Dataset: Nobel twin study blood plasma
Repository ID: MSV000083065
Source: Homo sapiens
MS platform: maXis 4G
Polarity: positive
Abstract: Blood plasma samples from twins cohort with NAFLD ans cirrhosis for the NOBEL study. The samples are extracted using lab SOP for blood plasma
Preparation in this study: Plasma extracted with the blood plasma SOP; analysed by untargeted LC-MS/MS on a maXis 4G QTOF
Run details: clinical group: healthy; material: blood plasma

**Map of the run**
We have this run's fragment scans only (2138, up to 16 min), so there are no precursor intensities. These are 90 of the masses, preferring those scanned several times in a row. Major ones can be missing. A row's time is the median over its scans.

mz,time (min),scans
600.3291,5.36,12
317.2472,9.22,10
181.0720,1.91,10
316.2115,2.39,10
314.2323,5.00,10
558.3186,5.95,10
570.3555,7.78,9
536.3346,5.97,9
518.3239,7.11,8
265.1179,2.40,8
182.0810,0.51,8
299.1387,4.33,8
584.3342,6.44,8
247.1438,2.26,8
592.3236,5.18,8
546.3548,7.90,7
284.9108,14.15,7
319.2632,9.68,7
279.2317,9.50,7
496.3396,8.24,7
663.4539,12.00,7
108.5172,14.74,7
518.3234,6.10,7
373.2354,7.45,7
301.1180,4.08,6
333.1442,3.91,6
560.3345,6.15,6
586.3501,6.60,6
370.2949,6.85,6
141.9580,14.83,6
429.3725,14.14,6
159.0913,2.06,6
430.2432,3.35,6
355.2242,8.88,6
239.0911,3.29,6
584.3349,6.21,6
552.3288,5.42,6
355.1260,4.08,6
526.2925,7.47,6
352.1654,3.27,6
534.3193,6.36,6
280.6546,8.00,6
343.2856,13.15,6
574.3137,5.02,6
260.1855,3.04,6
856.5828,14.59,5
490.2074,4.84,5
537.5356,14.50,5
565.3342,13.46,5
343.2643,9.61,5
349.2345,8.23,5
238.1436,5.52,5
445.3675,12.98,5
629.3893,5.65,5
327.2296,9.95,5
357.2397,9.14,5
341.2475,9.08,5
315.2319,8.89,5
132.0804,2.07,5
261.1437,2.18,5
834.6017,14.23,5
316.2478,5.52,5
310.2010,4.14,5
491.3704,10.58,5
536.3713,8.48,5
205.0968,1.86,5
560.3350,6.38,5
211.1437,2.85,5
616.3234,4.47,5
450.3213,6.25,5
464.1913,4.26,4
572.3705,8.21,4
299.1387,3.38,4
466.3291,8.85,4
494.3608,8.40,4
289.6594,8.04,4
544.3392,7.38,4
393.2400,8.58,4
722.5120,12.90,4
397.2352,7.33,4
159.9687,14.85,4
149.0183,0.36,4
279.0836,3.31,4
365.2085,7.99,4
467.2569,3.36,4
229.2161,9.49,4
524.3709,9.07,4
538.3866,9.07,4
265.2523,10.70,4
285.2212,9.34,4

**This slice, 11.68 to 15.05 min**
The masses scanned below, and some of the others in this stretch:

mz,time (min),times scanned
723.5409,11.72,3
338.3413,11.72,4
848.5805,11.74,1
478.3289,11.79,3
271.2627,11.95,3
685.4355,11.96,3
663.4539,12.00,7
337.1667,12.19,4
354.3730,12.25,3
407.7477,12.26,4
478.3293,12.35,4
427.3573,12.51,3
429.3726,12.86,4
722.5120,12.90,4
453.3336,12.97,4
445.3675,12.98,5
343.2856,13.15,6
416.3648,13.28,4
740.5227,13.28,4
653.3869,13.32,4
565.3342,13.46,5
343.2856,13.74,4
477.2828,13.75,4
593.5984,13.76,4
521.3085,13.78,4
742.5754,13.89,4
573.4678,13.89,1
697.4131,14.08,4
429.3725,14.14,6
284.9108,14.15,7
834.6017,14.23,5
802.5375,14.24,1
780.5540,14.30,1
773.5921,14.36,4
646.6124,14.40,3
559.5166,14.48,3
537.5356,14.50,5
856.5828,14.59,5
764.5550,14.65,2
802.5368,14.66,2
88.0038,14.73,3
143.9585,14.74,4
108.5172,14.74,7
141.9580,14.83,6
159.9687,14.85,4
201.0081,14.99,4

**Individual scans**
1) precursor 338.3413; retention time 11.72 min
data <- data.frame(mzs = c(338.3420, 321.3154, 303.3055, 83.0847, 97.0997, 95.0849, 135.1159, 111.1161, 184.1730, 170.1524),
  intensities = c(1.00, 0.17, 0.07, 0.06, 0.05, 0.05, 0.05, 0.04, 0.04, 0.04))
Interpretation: Probably FA 22:1 amide, C22H43NO, as [M+H]+. This scan alone may not settle the call.
Annotated peaks: 83.0847 C6H11+ | 95.0849 C7H11+ | 111.1161 C8H15+ | 135.1159 C10H15+ | 321.3154 C22H41O+ (loss of NH3) | 338.3420 C22H44NO+ (precursor)

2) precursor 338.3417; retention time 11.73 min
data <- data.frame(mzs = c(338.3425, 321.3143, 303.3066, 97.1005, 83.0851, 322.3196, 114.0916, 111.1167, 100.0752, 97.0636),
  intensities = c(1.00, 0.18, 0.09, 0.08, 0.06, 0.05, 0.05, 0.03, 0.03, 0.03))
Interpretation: A weak lead: FA 22:1 amide, C22H43NO, [M+H]+.
Annotated peaks: 83.0851 C6H11+ | 97.0636 C6H9O+ | 97.1005 C7H13+ | 100.0752 C5H10NO+ | 111.1167 C8H15+ | 114.0916 C6H12NO+ | 321.3143 C22H41O+ (loss of NH3) | 338.3425 C22H44NO+ (precursor)

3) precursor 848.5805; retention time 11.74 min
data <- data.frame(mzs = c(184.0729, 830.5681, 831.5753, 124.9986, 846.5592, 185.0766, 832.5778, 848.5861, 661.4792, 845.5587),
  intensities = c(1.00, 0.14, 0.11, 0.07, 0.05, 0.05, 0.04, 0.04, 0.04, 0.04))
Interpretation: Lipid PC 40:7;O (C48H82NO9P, [M+H]+); chains and positions are not fixed.
Annotated peaks: 124.9986 C2H6O4P+ | 830.5681 C48H81NO8P+ (loss of H2O) | 831.5753 C48H82NO8P+• | 848.5861 C48H83NO9P+ (precursor)

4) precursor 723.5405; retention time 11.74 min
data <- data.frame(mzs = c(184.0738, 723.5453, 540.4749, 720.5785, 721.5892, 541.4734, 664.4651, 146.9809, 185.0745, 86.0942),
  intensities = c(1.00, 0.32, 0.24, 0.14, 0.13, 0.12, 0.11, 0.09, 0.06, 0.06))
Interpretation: Composition C39H77N2NaO6P+; not identified further. Class: Sphingolipids.
Annotated peaks: 146.9809 C2H5NaO4P+ | 664.4651 C36H68NNaO6P+ (loss of C3H9N) | 723.5453 C39H77N2NaO6P+ (precursor)

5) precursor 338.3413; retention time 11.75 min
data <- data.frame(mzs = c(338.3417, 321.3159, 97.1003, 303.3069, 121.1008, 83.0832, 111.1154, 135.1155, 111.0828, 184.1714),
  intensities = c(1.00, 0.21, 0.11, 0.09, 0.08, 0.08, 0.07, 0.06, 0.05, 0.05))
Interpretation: Composition C22H44NO+; not identified further.

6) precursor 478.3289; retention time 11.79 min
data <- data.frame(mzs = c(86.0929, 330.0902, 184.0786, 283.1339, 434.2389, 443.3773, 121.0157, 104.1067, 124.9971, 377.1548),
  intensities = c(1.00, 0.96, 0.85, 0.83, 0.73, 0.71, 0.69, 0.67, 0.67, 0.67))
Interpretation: Tentative composition C24H49NO6P+.

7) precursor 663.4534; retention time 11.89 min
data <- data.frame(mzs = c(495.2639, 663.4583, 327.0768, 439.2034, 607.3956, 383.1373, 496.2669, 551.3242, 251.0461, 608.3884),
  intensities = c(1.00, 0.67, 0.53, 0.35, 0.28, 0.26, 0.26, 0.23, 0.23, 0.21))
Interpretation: No formula scored well. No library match.

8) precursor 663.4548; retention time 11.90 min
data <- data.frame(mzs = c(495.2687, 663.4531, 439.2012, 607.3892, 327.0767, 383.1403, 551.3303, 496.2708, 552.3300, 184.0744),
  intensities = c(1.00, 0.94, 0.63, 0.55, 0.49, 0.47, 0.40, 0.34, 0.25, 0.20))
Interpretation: Tentatively Tris(2,4-di-tert-butylphenyl)phosphate, CC(C)(C)c1ccc(OP(=O)(Oc2ccc(C(C)(C)C)cc2C(C)(C)C)Oc2ccc(C(C)(C)C)cc2C(C)(C)C)c(C(C)(C)C)c1 (C42H63O4P, [M+H]+). Class: Organic phosphoric acids and derivatives.
Annotated peaks: 327.0767 C18H16O4P+ | 383.1403 C22H24O4P+ | 439.2012 C26H32O4P+ | 607.3892 C38H56O4P+ (loss of C4H8) | 663.4531 C42H64O4P+ (precursor)
Candidates for C42H63O4P [M+H]+, with the chance of each: Tris(2,4-di-tert-butylphenyl)phosphate, CC(C)(C)c1ccc(OP(=O)(Oc2ccc(C(C)(C)C)cc2C(C)(C)C)Oc2ccc(C(C)(C)C)cc2C(C)(C)C)c(C(C)(C)C)c1 (0.55) | other (0.45)

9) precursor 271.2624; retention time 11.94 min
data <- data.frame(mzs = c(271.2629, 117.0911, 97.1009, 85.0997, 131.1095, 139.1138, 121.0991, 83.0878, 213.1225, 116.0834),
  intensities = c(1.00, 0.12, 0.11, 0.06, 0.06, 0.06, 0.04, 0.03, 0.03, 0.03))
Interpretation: C17H35O2+; most likely C17H34O2 as [M+H]+. No structure assigned.

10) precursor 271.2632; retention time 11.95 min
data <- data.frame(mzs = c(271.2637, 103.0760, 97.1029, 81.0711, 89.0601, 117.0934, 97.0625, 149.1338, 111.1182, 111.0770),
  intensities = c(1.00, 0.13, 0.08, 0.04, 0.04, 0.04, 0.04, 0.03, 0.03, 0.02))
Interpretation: [M+H]+ of C17H34O2; probably Methyl hexadecanoate, CCCCCCCCCCCCCCCC(=O)OC or a near isomer.

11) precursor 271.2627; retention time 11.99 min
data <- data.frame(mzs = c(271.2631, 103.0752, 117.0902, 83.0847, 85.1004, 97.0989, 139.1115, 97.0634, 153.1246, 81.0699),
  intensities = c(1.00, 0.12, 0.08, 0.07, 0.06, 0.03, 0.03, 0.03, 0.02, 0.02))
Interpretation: C17H35O2+; most likely C17H34O2 as [M+H]+. No structure assigned. Class: Fatty Acyls.
Annotated peaks: 81.0699 C6H9+ | 83.0847 C6H11+ | 85.1004 C6H13+ | 103.0752 C5H11O2+ | 117.0902 C6H13O2+ | 139.1115 C9H15O+ | 271.2631 C17H35O2+ (precursor)
Candidates for C17H34O2 [M+H]+, with the chance of each: Methyl hexadecanoate, CCCCCCCCCCCCCCCC(=O)OC (0.18) | other (0.82)

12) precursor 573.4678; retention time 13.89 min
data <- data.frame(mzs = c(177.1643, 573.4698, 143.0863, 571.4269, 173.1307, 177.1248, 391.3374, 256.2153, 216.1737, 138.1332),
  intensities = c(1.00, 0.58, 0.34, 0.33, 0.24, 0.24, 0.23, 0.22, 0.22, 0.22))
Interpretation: No formula scored well. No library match.

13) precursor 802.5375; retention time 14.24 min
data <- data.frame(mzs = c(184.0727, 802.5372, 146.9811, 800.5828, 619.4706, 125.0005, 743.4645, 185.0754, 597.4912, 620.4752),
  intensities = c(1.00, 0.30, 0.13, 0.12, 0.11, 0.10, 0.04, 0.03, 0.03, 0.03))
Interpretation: Composition C44H78NNaO8P+; not identified further. Class: Glycerophospholipids.
Annotated peaks: 146.9811 C2H5NaO4P+ | 619.4706 C41H63O4+ | 802.5372 C44H78NNaO8P+ (precursor)

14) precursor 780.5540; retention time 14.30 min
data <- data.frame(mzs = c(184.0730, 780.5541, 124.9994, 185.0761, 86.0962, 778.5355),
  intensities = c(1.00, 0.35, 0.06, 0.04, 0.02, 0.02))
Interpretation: phosphatidylcholine; PC 36:5; C44H78NO8P; [M+H]+.
Annotated peaks: 124.9994 C2H6O4P+ | 780.5541 C44H79NO8P+ (precursor)

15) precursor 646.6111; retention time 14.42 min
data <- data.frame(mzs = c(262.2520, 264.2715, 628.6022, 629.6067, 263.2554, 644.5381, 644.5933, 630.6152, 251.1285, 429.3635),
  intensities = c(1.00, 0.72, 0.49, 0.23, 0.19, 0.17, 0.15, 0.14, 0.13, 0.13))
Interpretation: Tentative composition C42H80NO3+.

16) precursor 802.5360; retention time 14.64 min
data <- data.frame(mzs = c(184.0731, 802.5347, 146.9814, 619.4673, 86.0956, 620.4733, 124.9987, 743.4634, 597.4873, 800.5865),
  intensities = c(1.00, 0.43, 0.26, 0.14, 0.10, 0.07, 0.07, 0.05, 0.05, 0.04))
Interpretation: Composition C44H78NNaO8P+; not identified further. Class: Glycerophospholipids.
Annotated peaks: 86.0956 C5H12N+ | 146.9814 C2H5NaO4P+ | 597.4873 C39H65O4+ | 802.5347 C44H78NNaO8P+ (precursor)

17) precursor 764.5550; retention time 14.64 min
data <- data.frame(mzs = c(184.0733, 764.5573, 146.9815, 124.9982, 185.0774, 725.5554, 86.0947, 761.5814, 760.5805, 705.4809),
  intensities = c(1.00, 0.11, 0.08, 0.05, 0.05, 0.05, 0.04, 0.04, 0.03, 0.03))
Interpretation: Composition C42H80NNaO7P+; not identified further. Class: Glycerophospholipids. This ion alone may not settle the call.
Annotated peaks: 146.9815 C2H5NaO4P+ | 764.5573 C42H80NNaO7P+ (precursor)

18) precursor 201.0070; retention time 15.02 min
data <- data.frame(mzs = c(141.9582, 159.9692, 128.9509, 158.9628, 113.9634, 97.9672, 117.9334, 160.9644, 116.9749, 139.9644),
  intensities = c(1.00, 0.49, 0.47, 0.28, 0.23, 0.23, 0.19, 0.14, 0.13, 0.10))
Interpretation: Likely inorganic or metal-containing ion.

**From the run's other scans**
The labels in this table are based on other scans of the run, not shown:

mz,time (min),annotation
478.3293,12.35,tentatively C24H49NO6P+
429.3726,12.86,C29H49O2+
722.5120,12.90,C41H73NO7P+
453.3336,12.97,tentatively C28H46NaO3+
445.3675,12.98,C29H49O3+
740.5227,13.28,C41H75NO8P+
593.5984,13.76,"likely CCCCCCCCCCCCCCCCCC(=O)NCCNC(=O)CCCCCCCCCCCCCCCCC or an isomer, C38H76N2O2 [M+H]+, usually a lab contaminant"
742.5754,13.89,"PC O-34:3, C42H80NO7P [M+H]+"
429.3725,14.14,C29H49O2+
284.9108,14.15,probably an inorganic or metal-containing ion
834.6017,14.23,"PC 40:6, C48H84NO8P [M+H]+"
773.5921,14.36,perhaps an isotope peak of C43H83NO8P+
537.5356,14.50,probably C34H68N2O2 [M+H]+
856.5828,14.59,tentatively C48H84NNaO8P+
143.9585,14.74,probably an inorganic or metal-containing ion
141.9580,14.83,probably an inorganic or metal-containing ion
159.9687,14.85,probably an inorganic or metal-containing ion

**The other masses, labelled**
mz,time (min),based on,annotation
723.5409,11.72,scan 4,C39H77N2NaO6P+
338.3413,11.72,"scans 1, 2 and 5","likely FA 22:1 amide, C22H43NO [M+H]+, usually a lab contaminant"
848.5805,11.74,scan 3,"PC 40:7;O, C48H82NO9P [M+H]+"
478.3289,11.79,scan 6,tentatively C24H49NO6P+
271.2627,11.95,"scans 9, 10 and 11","likely Methyl hexadecanoate or an isomer, C17H34O2 [M+H]+"
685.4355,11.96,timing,"probably [M+Na]+ of the molecule that gives 663.4539 (tentatively Tris(2,4-di-tert-butylphenyl)phosphate), usually a lab contaminant"
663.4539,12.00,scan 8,"tentatively Tris(2,4-di-tert-butylphenyl)phosphate, C42H63O4P [M+H]+, usually a lab contaminant"
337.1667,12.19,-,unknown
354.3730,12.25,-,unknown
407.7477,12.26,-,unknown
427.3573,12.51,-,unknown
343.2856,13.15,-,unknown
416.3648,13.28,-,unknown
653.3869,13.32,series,"likely a PEG-type polymer or detergent, one of a series with steps of C2H4O"
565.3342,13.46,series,"likely a PEG-type polymer or detergent, one of a series with steps of C2H4O"
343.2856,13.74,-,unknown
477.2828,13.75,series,"likely a PEG-type polymer or detergent, one of a series with steps of C2H4O"
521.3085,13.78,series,"likely a PEG-type polymer or detergent, one of a series with steps of C2H4O"
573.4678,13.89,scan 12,unknown
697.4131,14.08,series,"likely a PEG-type polymer or detergent, one of a series with steps of C2H4O"
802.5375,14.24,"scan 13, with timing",probably [M+Na]+ of the molecule that gives 780.5540 (PC 36:5)
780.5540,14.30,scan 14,"PC 36:5, C44H78NO8P [M+H]+"
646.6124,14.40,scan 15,tentatively C42H80NO3+
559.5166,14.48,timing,probably [M+Na]+ of the molecule that gives 537.5356 (C34H68N2O2)
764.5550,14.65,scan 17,probably C42H80NNaO7P+
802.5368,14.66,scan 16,C44H78NNaO8P+
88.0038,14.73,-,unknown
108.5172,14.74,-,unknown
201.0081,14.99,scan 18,probably an inorganic or metal-containing ion

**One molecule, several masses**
- At 12.00 min, 2 masses probably come from one molecule, tentatively Tris(2,4-di-tert-butylphenyl)phosphate (C42H63O4P), usually a lab contaminant: 663.4539 [M+H]+ and 685.4355 [M+Na]+.
- At 14.30 min, 2 masses probably come from one molecule, PC 36:5 (C44H78NO8P): 780.5540 [M+H]+ and 802.5375 [M+Na]+.
- At 14.50 min, 2 masses probably come from one molecule, C34H68N2O2: 537.5356 [M+H]+ and 559.5166 [M+Na]+.